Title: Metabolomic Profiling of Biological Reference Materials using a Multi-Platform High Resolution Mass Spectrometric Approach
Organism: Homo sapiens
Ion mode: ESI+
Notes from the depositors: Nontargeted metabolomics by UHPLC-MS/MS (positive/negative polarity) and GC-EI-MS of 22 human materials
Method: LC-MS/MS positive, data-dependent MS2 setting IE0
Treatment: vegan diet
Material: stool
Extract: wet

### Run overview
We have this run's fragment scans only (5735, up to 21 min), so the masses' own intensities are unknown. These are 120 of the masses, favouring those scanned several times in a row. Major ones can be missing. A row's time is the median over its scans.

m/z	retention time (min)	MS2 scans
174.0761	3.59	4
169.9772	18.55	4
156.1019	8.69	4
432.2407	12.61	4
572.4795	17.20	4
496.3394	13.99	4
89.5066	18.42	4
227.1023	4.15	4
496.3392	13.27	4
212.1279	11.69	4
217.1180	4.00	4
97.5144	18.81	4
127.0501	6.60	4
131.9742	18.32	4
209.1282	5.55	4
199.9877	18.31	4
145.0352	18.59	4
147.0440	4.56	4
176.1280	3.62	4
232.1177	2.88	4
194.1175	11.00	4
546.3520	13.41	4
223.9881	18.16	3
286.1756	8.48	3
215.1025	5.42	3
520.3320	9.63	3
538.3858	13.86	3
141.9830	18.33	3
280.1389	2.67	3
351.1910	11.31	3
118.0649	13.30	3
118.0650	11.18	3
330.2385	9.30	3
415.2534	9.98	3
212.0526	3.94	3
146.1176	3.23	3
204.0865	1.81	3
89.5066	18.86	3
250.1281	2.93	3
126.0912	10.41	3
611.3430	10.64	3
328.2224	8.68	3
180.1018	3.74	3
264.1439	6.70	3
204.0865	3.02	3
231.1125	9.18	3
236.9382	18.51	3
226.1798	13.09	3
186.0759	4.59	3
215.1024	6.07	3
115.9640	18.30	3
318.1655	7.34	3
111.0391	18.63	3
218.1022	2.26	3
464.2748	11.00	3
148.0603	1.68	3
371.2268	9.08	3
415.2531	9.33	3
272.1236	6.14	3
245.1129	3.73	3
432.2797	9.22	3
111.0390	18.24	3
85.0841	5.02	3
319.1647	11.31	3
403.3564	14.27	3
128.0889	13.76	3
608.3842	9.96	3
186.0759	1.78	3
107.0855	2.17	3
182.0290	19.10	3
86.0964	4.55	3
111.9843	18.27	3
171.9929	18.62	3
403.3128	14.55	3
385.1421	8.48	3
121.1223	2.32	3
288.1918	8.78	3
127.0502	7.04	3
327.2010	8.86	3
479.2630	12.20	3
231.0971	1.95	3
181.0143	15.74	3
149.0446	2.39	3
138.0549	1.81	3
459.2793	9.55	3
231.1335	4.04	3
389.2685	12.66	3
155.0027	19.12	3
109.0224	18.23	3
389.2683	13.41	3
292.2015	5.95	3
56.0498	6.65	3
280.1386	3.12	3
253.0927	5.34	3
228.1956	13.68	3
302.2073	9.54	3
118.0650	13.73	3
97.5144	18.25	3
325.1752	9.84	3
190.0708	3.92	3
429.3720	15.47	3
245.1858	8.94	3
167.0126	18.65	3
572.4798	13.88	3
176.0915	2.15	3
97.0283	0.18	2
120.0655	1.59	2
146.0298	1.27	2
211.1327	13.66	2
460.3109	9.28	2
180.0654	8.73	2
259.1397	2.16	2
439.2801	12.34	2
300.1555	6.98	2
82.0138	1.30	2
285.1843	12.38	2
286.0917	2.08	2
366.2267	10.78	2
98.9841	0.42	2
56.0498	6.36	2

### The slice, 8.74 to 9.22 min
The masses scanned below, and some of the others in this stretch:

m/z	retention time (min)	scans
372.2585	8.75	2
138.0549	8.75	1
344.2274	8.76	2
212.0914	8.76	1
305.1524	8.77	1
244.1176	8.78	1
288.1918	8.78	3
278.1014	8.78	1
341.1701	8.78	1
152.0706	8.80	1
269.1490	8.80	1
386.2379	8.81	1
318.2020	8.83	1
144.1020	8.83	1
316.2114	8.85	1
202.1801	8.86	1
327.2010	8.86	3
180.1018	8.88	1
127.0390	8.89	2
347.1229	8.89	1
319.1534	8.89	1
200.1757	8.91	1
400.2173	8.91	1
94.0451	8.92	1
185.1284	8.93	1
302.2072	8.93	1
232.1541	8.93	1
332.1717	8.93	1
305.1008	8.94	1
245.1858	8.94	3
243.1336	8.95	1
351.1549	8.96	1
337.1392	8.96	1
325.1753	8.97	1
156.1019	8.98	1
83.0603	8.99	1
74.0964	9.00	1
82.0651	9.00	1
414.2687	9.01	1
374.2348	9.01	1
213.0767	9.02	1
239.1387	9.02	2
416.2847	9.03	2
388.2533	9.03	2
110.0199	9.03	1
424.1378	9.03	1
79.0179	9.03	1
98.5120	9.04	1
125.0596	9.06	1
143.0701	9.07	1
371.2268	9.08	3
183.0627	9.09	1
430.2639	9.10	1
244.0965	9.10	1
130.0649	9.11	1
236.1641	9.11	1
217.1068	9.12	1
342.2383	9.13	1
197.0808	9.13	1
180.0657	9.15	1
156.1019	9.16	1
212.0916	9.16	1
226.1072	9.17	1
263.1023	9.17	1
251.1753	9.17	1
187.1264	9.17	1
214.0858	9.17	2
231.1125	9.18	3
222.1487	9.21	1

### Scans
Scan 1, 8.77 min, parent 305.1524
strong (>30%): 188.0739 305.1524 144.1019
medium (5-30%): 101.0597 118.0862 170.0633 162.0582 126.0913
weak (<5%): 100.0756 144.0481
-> C13H25N2O4S+; most likely C13H24N2O4S as [M+H]+. No structure assigned. (p = 0.78).
Annotated peaks: 101.0597 C5H9O2+; 118.0862 C5H12NO2+ loss of C8H13NO2S; 126.0913 C7H12NO+ loss of C6H13NO3S; 144.1019 C7H14NO2+ loss of C6H11NO2S; 162.0582 C6H12NO2S+ loss of C7H13NO2; 170.0633 C8H12NOS+ loss of C5H13NO3; 188.0739 C8H14NO2S+ loss of C5H11NO2; 305.1524 C13H25N2O4S+ precursor

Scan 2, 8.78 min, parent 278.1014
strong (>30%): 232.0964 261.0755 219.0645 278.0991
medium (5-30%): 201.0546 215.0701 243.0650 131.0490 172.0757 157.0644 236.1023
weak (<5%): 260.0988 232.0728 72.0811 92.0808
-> Best ion formula, uncertain: C14H16NO5+. (p = 0.65).
Annotated peaks: 131.0490 C9H7O+ loss of C5H9NO4; 157.0644 C11H9O+ loss of C3H7NO4; 172.0757 C11H10NO+ loss of C3H6O4; 201.0546 C12H9O3+ loss of C2H7NO2; 215.0701 C13H11O3+ loss of CH5NO2; 219.0645 C12H11O4+ loss of C2H5NO; 232.0964 C13H14NO3+ loss of CH2O2; 243.0650 C14H11O4+ loss of H2O + NH3; 261.0755 C14H13O5+ loss of NH3; 278.0991 C14H16NO5+ precursor

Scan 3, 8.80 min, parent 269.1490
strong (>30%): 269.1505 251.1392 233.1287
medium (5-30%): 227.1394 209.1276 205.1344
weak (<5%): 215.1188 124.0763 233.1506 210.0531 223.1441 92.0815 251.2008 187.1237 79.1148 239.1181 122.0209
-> C13H21N2O4+; most likely C13H20N2O4 as [M+H]+. No structure assigned. (p = 0.83).
Annotated peaks: 124.0763 C7H10NO+ loss of C6H11NO3; 187.1237 C12H15N2+; 205.1344 C12H17N2O+ loss of CH2O2 + H2O; 209.1276 C11H17N2O2+ loss of C2H4O2; 215.1188 C13H15N2O+ loss of 3 H2O; 223.1441 C12H19N2O2+ loss of CH2O2; 227.1394 C11H19N2O3+ loss of C2H2O; 233.1287 C13H17N2O2+ loss of 2 H2O; 251.1392 C13H19N2O3+ loss of H2O; 269.1505 C13H21N2O4+ precursor

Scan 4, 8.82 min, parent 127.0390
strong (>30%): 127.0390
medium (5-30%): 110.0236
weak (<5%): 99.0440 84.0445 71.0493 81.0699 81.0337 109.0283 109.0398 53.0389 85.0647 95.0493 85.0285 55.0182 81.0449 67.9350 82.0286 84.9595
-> The ion is C6H7O3+.

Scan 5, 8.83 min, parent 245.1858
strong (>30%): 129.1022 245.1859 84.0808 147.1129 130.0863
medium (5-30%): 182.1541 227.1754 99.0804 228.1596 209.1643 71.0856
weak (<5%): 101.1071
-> Tentatively 6-amino-2-(hexanoylamino)hexanoic acid, CCCCCC(=O)NC(CCCCN)C(=O)O (C12H24N2O3, [M+H]+). (p = 0.63). Likely class: Carboxylic acids and derivatives.
Annotated peaks: 71.0856 C5H11+ loss of C7H14N2O3; 84.0808 C5H10N+ loss of C7H15NO3; 99.0804 C6H11O+ loss of C6H14N2O2; 129.1022 C6H13N2O+ loss of C6H12O2; 130.0863 C6H12NO2+ loss of C6H13NO; 147.1129 C6H15N2O2+ loss of C6H10O; 182.1541 C11H20NO+ loss of CH5NO2; 209.1643 C12H21N2O+ loss of 2 H2O; 227.1754 C12H23N2O2+ loss of H2O; 228.1596 C12H22NO3+ loss of NH3; 245.1859 C12H25N2O3+ precursor
Ranked candidates for C12H24N2O3 [M+H]+: 6-amino-2-(hexanoylamino)hexanoic acid, CCCCCC(=O)NC(CCCCN)C(=O)O, p=0.63; 2-amino-6-(hexanoylamino)hexanoic acid, CCCCCC(=O)NCCCCC(N)C(=O)O, p=0.05; something else, p=0.32

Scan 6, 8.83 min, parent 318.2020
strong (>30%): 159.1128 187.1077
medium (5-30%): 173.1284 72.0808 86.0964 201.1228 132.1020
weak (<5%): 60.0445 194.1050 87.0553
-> C14H28N3O5+; most likely C14H27N3O5 as [M+H]+. No structure assigned. (p = 0.98). Likely class: Carboxylic acids and derivatives.
Annotated peaks: 60.0445 C2H6NO+; 72.0808 C4H10N+; 86.0964 C5H12N+; 132.1020 C6H14NO2+ loss of C8H14N2O3; 159.1128 C7H15N2O2+ loss of C7H13NO3; 173.1284 C8H17N2O2+ loss of C6H11NO3; 187.1077 C8H15N2O3+ loss of C6H13NO2; 201.1228 C9H17N2O3+ loss of C5H11NO2
Ranked candidates for C14H27N3O5 [M+H]+: Ser-Val-Leu, CC(C)CC(NC(=O)C(NC(=O)C(N)CO)C(C)C)C(=O)O, p=0.25; Ser-Val-Ile, CCC(C)C(NC(=O)C(NC(=O)C(N)CO)C(C)C)C(=O)O, p=0.12; something else, p=0.63

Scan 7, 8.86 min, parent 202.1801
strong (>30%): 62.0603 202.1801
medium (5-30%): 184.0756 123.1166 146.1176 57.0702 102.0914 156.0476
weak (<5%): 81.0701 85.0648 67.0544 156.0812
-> [M+H]+ of C11H23NO2, probably 4-Hydroxy-1-(2-hydroxyethyl)-2,2,6,6-tetramethylpiperidine, CC1(C)CC(O)CC(C)(C)N1CCO. (p = 0.84).
Annotated peaks: 57.0702 C4H9+ loss of C7H15NO2; 62.0603 C2H8NO+ loss of C9H16O; 81.0701 C6H9+; 85.0648 C5H9O+ loss of C6H15NO; 102.0914 C5H12NO+ loss of C6H12O; 123.1166 C9H15+; 146.1176 C7H16NO2+ loss of C4H8; 202.1801 C11H24NO2+ precursor
Ranked candidates for C11H23NO2 [M+H]+: 4-Hydroxy-1-(2-hydroxyethyl)-2,2,6,6-tetramethylpiperidine, CC1(C)CC(O)CC(C)(C)N1CCO, p=0.84; something else, p=0.16

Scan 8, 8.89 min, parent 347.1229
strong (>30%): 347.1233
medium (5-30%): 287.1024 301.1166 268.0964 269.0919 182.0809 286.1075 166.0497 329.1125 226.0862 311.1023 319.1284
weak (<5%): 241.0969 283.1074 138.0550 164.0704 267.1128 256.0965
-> C17H19N2O6+; most likely C17H18N2O6 as [M+H]+. No structure assigned. (p = 0.80).
Annotated peaks: 138.0550 C7H8NO2+; 164.0704 C9H10NO2+ loss of C8H9NO4; 166.0497 C8H8NO3+ loss of C9H11NO3; 182.0809 C9H12NO3+ loss of C8H7NO3; 226.0862 C14H12NO2+ loss of C3H7NO4; 241.0969 C14H13N2O2+ loss of C3H6O4; 256.0965 C15H14NO3+ loss of C2H5NO3; 267.1128 C16H15N2O2+ loss of CH4O4; 268.0964 C16H14NO3+ loss of CH5NO3; 269.0919 C15H13N2O3+ loss of C2H6O3; 283.1074 C16H15N2O3+ loss of CH2O2 + H2O; 286.1075 C16H16NO4+ loss of CH3NO2; 287.1024 C15H15N2O4+ loss of C2H4O2; 311.1023 C17H15N2O4+ loss of 2 H2O; 319.1284 C16H19N2O5+ loss of CO; 329.1125 C17H17N2O5+ loss of H2O; 347.1233 C17H19N2O6+ precursor

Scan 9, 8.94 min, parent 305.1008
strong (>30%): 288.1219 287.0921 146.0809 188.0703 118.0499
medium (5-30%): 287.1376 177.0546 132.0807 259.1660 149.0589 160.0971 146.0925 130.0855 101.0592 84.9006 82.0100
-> Low-mass fragments fit 160.0971 C7H14NO3+, 146.0925 C5H12N3O2+, 146.0809 C6H12NO3+, 132.0807 C9H10N+, 118.0499 C4H8NO3+. No formula scored well. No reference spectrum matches.

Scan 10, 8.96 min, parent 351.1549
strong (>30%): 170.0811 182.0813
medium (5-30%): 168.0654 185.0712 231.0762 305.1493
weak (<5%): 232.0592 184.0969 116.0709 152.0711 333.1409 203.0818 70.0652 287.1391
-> Best ion formula, uncertain: C17H23N2O6+. A better scan would help confirm this. (p = 0.80).
Annotated peaks: 116.0709 C5H10NO2+; 152.0711 C8H10NO2+ loss of C9H13NO4; 168.0654 C8H10NO3+ loss of C9H13NO3; 170.0811 C8H12NO3+ loss of C9H11NO3; 182.0813 C9H12NO3+ loss of C8H11NO3; 184.0969 C9H14NO3+ loss of C8H9NO3; 185.0712 C11H9N2O+ loss of C6H14O5; 231.0762 C12H11N2O3+ loss of C5H12O3; 305.1493 C16H21N2O4+ loss of CH2O2

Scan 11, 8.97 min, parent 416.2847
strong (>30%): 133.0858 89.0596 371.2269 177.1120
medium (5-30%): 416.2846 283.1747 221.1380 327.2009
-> C18H42NO9+; most likely C18H38O9 as [M+NH4]+. No structure assigned. (p = 0.84). Likely class: Organooxygen compounds.
Annotated peaks: 89.0596 C4H9O2+; 133.0858 C6H13O3+; 177.1120 C8H17O4+; 221.1380 C10H21O5+; 283.1747 C12H27O7+ loss of C6H15NO2; 327.2009 C14H31O8+ loss of C4H11NO; 371.2269 C16H35O9+ loss of C2H7N; 416.2846 C18H42NO9+ precursor
Ranked candidates for C18H38O9 [M+NH4]+: 3,6,9,12,15,18,21,24-octaoxahexacosan-1-ol, CCOCCOCCOCCOCCOCCOCCOCCOCCO, p=0.41; something else, p=0.59

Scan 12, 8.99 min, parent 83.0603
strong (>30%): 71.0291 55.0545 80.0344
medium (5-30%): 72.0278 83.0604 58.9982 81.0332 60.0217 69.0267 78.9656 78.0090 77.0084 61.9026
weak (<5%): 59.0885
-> C4H7N2+; most likely C4H6N2 as [M+H]+. No structure assigned. Much of the strong signal is not assigned to this ion.

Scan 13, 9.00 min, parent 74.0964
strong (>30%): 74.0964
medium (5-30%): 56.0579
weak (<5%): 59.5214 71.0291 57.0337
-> The ion is C4H12N+.

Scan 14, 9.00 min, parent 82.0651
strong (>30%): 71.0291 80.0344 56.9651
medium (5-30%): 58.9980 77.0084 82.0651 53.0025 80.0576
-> The ion is C5H8N+. This ion alone may not settle the call. Much of the strong signal is not assigned to this ion.

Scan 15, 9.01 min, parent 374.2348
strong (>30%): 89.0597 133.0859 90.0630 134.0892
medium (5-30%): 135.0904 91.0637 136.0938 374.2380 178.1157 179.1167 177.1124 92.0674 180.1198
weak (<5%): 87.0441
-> Low-mass fragments fit 133.0859 C6H13O3+, 89.0597 C4H9O2+. Commonly read as 133.0859 (polyethylene glycol unit), 89.0597 (polyethylene glycol unit), though other structures fit. No formula scored well. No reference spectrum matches.

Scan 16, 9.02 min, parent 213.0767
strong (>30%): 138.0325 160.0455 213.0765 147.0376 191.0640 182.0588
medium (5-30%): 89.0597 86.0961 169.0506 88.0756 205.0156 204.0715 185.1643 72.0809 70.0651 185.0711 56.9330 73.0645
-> Low-mass fragments fit 169.0506 C9H5N4+, 89.0597 C4H9O2+, 86.0961 C5H12N+, 73.0645 C4H9O+. Commonly read as 89.0597 (polyethylene glycol unit), 86.0961 (leucine or isoleucine immonium), though other structures fit. No formula scored well. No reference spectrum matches.

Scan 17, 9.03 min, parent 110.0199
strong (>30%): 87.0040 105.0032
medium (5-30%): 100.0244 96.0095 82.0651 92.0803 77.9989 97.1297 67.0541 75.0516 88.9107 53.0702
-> Reads as inorganic or metal-containing ion. A better scan would help confirm this. (p = 0.90)

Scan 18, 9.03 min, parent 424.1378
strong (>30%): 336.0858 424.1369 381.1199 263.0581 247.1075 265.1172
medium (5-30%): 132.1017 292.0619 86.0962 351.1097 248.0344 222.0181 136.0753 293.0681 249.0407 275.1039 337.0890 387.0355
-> Low-mass fragments fit 136.0753 C8H10NO+, 132.1017 C6H14NO2+, 86.0962 C5H12N+. Commonly read as 86.0962 (leucine or isoleucine immonium), though other structures fit. Ranked ion formulas (unconfirmed): C15H26N3O9S+ 0.26. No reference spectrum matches.

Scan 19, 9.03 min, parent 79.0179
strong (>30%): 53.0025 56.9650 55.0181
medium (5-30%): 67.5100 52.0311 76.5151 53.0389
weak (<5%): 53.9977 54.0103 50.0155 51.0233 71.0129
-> The ion is C5H3O+. This ion alone may not settle the call.

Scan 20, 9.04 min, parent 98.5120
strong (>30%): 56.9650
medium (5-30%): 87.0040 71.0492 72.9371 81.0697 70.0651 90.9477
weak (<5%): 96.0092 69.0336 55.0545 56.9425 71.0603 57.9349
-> No formula scored well. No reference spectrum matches.

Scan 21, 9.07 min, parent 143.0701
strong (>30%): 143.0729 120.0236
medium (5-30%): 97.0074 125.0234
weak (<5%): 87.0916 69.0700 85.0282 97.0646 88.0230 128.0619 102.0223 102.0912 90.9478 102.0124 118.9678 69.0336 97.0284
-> Low-mass fragments fit 97.0646 C6H9O+, 85.0282 C4H5O2+, 69.0700 C5H9+. No formula scored well. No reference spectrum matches.

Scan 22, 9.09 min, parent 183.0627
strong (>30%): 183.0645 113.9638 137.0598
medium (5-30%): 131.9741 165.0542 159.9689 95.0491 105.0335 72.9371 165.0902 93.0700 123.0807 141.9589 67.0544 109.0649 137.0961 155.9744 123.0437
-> Low-mass fragments fit 67.0544 C5H7+. No formula scored well. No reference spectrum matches.

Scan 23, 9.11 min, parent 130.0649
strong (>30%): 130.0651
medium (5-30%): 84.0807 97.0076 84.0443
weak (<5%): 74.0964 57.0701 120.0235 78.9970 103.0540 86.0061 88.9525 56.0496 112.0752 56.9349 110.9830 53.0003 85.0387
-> Best ion formula, uncertain: C9H8N+. May be an in-source fragment.

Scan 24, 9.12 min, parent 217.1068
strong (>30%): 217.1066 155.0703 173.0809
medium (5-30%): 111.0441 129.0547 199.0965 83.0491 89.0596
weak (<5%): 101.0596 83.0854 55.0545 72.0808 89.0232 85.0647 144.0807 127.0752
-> Tentatively Lactone G (AA-DEG), O=C1CCCCC(=O)OCCOCCO1 or a related isomer (C10H16O5, [M+H]+). (p = 0.62).
Annotated peaks: 55.0545 C4H7+ loss of C6H10O5; 83.0491 C5H7O+ loss of C5H10O4; 83.0854 C6H11+ loss of C4H6O5; 85.0647 C5H9O+ loss of C5H8O4; 89.0232 C3H5O3+ loss of C7H12O2; 89.0596 C4H9O2+ loss of C6H8O3; 101.0596 C5H9O2+ loss of C5H8O3; 111.0441 C6H7O2+ loss of C4H10O3; 129.0547 C6H9O3+ loss of C4H8O2; 155.0703 C8H11O3+ loss of C2H6O2; 173.0809 C8H13O4+ loss of C2H4O; 199.0965 C10H15O4+ loss of H2O; 217.1066 C10H17O5+ precursor
Ranked candidates for C10H16O5 [M+H]+: Lactone G (AA-DEG), O=C1CCCCC(=O)OCCOCCO1, p=0.31; something else, p=0.69

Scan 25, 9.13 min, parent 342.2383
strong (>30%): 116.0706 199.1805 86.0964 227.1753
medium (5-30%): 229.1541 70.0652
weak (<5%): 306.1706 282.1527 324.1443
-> Tentatively Ile-Ile-Pro, CCC(C)C(N)C(=O)NC(C(=O)N1CCCC1C(=O)O)C(C)CC or a related isomer (C17H31N3O4, [M+H]+). (p = 0.52). Likely class: Carboxylic acids and derivatives.
Annotated peaks: 70.0652 C4H8N+; 86.0964 C5H12N+; 116.0706 C5H10NO2+; 199.1805 C11H23N2O+ loss of C6H9NO3; 227.1753 C12H23N2O2+ loss of C5H9NO2; 229.1541 C11H21N2O3+ loss of C6H11NO
Ranked candidates for C17H31N3O4 [M+H]+: Ile-Ile-Pro, CCC(C)C(N)C(=O)NC(C(=O)N1CCCC1C(=O)O)C(C)CC, p=0.25; Ile-Leu-Pro, CCC(C)C(N)C(=O)NC(CC(C)C)C(=O)N1CCCC1C(=O)O, p=0.08; Leu-Ile-Pro, CCC(C)C(NC(=O)C(N)CC(C)C)C(=O)N1CCCC1C(=O)O, p=0.05; Leu-Leu-Pro, CC(C)CC(N)C(=O)NC(CC(C)C)C(=O)N1CCCC1C(=O)O, p=0.05; something else, p=0.57

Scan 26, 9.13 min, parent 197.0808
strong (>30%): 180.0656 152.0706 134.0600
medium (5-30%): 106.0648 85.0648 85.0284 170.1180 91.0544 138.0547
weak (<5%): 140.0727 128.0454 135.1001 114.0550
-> The ion is C10H13O4+. A better scan would help confirm this. Much of the strong signal is not assigned to this ion.

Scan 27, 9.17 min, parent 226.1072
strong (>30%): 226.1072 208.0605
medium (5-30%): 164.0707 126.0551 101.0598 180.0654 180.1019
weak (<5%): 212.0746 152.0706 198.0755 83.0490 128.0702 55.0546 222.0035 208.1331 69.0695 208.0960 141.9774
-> C11H16NO4+; most likely C11H15NO4 as [M+H]+. No structure assigned. (p = 0.89).
Annotated peaks: 55.0546 C4H7+ loss of C7H9NO4; 69.0695 C5H9+ loss of C6H7NO4; 83.0490 C5H7O+ loss of C6H9NO3; 101.0598 C5H9O2+ loss of C6H7NO2; 126.0551 C6H8NO2+ loss of C5H8O2; 128.0702 C6H10NO2+ loss of C5H6O2; 152.0706 C8H10NO2+ loss of C3H6O2; 164.0707 C9H10NO2+ loss of C2H6O2; 180.0654 C9H10NO3+ loss of C2H6O; 180.1019 C10H14NO2+ loss of CH2O2; 198.0755 C9H12NO4+ loss of C2H4; 208.0960 C11H14NO3+ loss of H2O; 226.1072 C11H16NO4+ precursor

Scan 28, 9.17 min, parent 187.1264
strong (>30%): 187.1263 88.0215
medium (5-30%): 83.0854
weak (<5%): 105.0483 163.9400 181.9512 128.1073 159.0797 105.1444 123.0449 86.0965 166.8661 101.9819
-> [M+H]+ of C9H18N2S, probably 3-cyclohexyl-1,1-dimethylthiourea, CN(C)C(=S)NC1CCCCC1. (p = 0.72).
Annotated peaks: 83.0854 C6H11+ loss of C3H8N2S; 86.0965 C5H12N+ loss of C4H7NS; 88.0215 C3H6NS+ loss of C6H13N; 105.0483 C3H9N2S+ loss of C6H10; 187.1263 C9H19N2S+ precursor
Ranked candidates for C9H18N2S [M+H]+: 3-cyclohexyl-1,1-dimethylthiourea, CN(C)C(=S)NC1CCCCC1, p=0.72; something else, p=0.28

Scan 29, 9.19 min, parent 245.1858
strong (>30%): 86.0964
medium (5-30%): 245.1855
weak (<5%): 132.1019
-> Tentatively Leucylleucine, CC(C)CC(N)C(=O)NC(CC(C)C)C(=O)O or a related isomer (C12H24N2O3, [M+H]+). (p = 0.53). Likely class: Carboxylic acids and derivatives.
Annotated peaks: 86.0964 C5H12N+ loss of C7H13NO3; 132.1019 C6H14NO2+ loss of C6H11NO; 245.1855 C12H25N2O3+ precursor

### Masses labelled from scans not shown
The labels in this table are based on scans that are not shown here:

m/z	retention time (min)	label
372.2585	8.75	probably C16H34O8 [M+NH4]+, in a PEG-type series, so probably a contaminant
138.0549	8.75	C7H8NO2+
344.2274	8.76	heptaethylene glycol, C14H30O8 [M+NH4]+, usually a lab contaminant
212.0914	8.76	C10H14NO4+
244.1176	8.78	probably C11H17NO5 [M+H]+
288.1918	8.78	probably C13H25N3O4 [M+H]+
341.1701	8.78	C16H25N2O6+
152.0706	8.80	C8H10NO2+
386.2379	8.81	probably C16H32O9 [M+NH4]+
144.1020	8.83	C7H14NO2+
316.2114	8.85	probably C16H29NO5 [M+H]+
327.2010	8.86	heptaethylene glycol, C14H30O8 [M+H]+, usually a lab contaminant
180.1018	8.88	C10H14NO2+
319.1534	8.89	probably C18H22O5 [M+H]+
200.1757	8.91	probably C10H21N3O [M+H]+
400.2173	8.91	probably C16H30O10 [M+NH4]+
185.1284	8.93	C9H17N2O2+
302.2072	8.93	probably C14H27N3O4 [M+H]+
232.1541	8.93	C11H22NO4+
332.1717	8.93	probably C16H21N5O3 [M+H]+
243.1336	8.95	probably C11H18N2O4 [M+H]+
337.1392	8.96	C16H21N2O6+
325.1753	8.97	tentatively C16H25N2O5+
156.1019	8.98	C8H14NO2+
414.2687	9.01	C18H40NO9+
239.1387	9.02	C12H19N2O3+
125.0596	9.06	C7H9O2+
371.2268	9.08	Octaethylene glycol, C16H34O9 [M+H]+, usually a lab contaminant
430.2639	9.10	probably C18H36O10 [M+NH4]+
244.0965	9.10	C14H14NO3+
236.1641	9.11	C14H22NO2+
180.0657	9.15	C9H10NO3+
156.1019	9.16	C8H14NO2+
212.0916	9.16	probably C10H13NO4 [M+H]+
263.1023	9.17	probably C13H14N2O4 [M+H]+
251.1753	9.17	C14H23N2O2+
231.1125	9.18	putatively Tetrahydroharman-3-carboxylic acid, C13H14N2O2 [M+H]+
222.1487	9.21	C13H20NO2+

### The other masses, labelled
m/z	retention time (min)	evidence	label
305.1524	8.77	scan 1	probably C13H24N2O4S [M+H]+
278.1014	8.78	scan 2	tentatively C14H16NO5+
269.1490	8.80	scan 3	probably C13H20N2O4 [M+H]+
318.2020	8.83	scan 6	probably C14H27N3O5 [M+H]+
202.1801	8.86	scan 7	likely 4-Hydroxy-1-(2-hydroxyethyl)-2,2,6,6-tetramethylpiperidine, C11H23NO2 [M+H]+, usually a lab contaminant
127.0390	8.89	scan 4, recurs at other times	probably C6H7O3+ (perhaps background, or a peak's tail)
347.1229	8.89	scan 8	probably C17H18N2O6 [M+H]+
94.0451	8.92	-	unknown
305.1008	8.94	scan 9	unknown
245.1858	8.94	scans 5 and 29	tentatively 6-amino-2-(hexanoylamino)hexanoic acid, C12H24N2O3 [M+H]+
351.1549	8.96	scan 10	tentatively C17H23N2O6+
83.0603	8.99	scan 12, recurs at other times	probably C4H6N2 [M+H]+ (the spectrum may be mixed) (perhaps background, or a peak's tail)
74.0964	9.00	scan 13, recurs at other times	probably C4H12N+ (perhaps background, or a peak's tail)
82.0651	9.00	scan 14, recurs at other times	probably C5H8N+ (the spectrum may be mixed) (perhaps background, or a peak's tail)
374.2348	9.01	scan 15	unknown
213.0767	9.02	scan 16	unknown
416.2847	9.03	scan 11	probably C18H38O9 [M+NH4]+, in a PEG-type series, so probably a contaminant
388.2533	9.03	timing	probably [M+NH4]+ of the molecule that gives 371.2268 (Octaethylene glycol), usually a lab contaminant
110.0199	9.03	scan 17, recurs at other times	probably an inorganic or metal-containing ion (perhaps background, or a peak's tail)
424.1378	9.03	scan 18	unknown
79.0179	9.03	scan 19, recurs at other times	probably C5H3O+ (perhaps background, or a peak's tail)
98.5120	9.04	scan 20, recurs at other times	unknown (perhaps background, or a peak's tail)
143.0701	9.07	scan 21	unknown
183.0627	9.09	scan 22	unknown
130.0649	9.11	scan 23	tentatively C9H8N+
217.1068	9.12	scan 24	tentatively Lactone G (AA-DEG) or an isomer, C10H16O5 [M+H]+, usually a lab contaminant
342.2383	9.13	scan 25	tentatively Ile-Ile-Pro or an isomer, C17H31N3O4 [M+H]+
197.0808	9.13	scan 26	probably C10H13O4+ (the spectrum may be mixed)
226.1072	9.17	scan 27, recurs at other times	probably C11H15NO4 [M+H]+ (perhaps background, or a peak's tail)
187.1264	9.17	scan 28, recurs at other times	likely 3-cyclohexyl-1,1-dimethylthiourea, C9H18N2S [M+H]+ (perhaps background, or a peak's tail)
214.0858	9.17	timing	probably [M+H-NH3]+ of the molecule that gives 231.1125 (putatively Tetrahydroharman-3-carboxylic acid)

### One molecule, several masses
- At 9.08 min, 2 masses probably come from one molecule, Octaethylene glycol (C16H34O9), usually a lab contaminant: 371.2268 [M+H]+ and 388.2533 [M+NH4]+.
- At 9.18 min, 2 masses probably come from one molecule, putatively Tetrahydroharman-3-carboxylic acid (C13H14N2O2): 231.1125 [M+H]+ and 214.0858 [M+H-NH3]+.